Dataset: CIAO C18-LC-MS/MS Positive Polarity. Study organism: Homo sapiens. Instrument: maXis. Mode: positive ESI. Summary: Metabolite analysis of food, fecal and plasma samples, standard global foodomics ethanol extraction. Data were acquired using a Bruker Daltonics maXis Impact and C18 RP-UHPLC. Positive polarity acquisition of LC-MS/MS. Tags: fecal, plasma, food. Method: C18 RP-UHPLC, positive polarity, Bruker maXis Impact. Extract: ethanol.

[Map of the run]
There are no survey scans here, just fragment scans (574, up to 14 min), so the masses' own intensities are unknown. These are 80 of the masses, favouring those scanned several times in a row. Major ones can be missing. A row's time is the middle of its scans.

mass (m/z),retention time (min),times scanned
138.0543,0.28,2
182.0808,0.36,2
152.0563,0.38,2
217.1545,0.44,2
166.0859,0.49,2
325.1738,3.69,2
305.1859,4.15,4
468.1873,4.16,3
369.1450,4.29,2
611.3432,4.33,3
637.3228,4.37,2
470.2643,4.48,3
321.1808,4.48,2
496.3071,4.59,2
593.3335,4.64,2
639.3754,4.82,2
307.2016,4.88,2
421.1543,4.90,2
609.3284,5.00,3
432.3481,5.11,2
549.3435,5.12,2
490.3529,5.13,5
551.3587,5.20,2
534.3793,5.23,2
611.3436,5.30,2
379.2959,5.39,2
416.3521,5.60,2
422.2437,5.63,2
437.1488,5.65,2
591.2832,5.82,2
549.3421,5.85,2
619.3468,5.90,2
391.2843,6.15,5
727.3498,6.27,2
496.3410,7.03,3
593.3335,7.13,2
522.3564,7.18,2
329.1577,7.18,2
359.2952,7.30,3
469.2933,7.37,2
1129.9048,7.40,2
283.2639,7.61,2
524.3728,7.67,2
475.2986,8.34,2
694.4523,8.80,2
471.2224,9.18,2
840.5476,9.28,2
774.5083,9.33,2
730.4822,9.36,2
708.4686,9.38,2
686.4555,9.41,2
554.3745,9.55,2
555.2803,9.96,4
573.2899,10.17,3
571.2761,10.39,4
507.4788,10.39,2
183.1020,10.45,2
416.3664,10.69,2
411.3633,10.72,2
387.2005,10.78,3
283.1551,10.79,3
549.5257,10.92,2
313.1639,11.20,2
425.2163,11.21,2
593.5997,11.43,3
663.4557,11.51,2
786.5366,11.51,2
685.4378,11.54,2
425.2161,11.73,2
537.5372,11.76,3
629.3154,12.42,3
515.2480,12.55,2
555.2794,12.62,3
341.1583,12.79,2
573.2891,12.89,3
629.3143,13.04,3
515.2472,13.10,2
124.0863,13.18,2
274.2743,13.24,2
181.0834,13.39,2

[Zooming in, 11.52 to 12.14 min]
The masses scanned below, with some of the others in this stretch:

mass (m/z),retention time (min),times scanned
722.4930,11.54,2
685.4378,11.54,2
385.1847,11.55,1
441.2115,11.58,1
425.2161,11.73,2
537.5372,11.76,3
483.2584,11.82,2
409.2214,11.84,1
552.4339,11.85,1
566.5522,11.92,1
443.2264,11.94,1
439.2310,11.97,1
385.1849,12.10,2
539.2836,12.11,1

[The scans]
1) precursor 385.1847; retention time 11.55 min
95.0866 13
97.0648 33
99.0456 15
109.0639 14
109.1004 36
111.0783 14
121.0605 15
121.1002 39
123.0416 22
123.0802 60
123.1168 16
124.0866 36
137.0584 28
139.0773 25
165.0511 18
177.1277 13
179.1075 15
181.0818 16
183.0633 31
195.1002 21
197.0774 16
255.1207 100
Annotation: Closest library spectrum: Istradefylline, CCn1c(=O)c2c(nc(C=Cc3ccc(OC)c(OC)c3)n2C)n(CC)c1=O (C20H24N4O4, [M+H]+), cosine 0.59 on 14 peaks; too weak to name it. Formula candidates: C17H30NaO8+, score 0.11. By mass alone: 123.1168 C9H15+, 95.0866 C7H11+.

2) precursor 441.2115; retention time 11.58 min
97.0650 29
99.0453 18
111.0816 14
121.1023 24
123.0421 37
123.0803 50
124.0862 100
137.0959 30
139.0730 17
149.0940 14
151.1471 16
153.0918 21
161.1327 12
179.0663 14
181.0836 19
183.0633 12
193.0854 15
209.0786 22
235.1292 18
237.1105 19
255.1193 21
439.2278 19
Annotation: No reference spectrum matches. Formula: undetermined. By mass alone: 121.1023 C9H13+, 111.0816 C7H11O+, 99.0453 C5H7O2+.

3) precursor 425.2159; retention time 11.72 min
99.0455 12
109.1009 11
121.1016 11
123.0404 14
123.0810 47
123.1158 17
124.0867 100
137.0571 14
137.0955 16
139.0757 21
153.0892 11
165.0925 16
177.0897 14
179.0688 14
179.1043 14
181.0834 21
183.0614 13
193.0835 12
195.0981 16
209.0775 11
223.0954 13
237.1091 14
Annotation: Likely formula C20H34O8 ([M+Na]+, ion C20H34NaO8+). This scan alone may not settle the call.
Peak assignments: 183.0614 C7H12NaO4+ | 139.0757 C8H11O2+ | 137.0955 C9H13O+ | 121.1016 C9H13+ | 109.1009 C8H13+

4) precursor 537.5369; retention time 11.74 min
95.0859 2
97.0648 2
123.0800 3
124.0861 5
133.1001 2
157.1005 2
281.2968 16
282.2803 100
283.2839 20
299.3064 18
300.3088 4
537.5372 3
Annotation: [M+H]+ of C34H68N2O2; a weak lead is N-[2-(hexadecanoylamino)ethyl]hexadecanamide, CCCCCCCCCCCCCCCC(=O)NCCNC(=O)CCCCCCCCCCCCCCC or something close to it. Class: Fatty Acyls.
Peak assignments: 537.5372 C34H69N2O2+ (precursor) | 299.3064 C18H39N2O+ | 282.2803 C18H36NO+ | 281.2968 C18H37N2+

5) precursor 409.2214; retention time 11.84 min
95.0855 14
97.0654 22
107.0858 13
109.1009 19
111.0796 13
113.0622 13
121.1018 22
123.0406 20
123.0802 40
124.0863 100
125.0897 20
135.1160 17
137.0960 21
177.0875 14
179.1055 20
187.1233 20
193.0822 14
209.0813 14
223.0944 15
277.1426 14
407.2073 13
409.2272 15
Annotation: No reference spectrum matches. Formula: undetermined. By mass alone: 121.1018 C9H13+, 107.0858 C8H11+.

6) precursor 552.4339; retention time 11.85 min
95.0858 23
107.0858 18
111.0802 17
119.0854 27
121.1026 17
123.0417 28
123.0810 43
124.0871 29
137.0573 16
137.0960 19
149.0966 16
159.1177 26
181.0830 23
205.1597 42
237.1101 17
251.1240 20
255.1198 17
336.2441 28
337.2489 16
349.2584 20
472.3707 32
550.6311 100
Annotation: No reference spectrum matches. Formula: undetermined. By mass alone: 107.0858 C8H11+, 95.0858 C7H11+.

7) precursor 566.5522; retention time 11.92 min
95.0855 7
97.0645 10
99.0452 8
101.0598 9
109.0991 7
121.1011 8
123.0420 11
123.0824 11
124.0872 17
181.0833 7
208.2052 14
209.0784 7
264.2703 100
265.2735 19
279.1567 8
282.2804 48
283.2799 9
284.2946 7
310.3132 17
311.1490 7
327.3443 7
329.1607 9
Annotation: Level 3: Cer 18:1;O2/18:0 | C36H71NO3 | [M+H]+.
Peak assignments: 284.2946 C18H38NO+ | 282.2804 C18H36NO+ | 264.2703 C18H34N+ | 208.2052 C14H26N+ | 121.1011 C9H13+ | 109.0991 C8H13+ | 101.0598 C5H9O2+ | 99.0452 C5H7O2+ | 97.0645 C6H9O+ | 95.0855 C7H11+

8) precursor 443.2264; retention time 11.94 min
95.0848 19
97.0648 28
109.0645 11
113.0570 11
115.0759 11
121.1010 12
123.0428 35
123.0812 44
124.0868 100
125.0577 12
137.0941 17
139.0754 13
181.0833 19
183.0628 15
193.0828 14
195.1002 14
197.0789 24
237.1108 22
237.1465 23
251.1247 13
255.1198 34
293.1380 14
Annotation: Best ion formula, uncertain: C20H36NaO9+. This ion alone may not settle the call.
Peak assignments: 293.1380 C14H22NaO5+ | 251.1247 C12H20NaO4+ | 193.0828 C9H14NaO3+ | 139.0754 C8H11O2+ | 121.1010 C9H13+ | 115.0759 C6H11O2+ | 113.0570 C4H10NaO2+ | 109.0645 C7H9O+ | 97.0648 C6H9O+ | 95.0848 C7H11+

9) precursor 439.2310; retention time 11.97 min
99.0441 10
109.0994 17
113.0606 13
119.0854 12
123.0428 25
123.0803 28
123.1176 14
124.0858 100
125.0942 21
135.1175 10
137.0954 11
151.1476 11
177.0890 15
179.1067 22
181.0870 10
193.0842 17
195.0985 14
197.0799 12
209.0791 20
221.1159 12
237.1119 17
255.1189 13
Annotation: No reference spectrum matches. Formula candidates: C21H36NaO8+, score 0.16. By mass alone: 135.1175 C10H15+, 123.1176 C9H15+.

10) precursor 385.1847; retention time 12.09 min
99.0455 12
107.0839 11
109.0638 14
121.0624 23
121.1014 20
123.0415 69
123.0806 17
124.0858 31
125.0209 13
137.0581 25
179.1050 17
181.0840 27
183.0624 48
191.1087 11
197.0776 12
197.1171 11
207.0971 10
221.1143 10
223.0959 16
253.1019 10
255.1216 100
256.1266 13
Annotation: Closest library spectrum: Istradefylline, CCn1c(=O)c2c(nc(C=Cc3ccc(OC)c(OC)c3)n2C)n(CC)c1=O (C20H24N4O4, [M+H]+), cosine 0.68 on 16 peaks; too weak to name it. Formula: undetermined. By mass alone: 121.1014 C9H13+.

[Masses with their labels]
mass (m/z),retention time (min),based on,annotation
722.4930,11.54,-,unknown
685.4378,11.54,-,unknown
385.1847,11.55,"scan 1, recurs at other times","unknown (perhaps background, or a peak's tail)"
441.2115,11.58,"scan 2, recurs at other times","unknown (perhaps background, or a peak's tail)"
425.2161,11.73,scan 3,probably C20H34O8 [M+Na]+
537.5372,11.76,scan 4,"tentatively N-[2-(hexadecanoylamino)ethyl]hexadecanamide or an isomer, C34H68N2O2 [M+H]+, usually a lab contaminant"
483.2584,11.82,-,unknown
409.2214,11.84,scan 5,unknown
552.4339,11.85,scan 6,unknown
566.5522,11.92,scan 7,"Cer 18:1;O2/18:0, C36H71NO3 [M+H]+"
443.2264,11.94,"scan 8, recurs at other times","tentatively C20H36NaO9+ (perhaps background, or a peak's tail)"
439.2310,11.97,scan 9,unknown
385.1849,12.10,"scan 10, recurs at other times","unknown (perhaps background, or a peak's tail)"
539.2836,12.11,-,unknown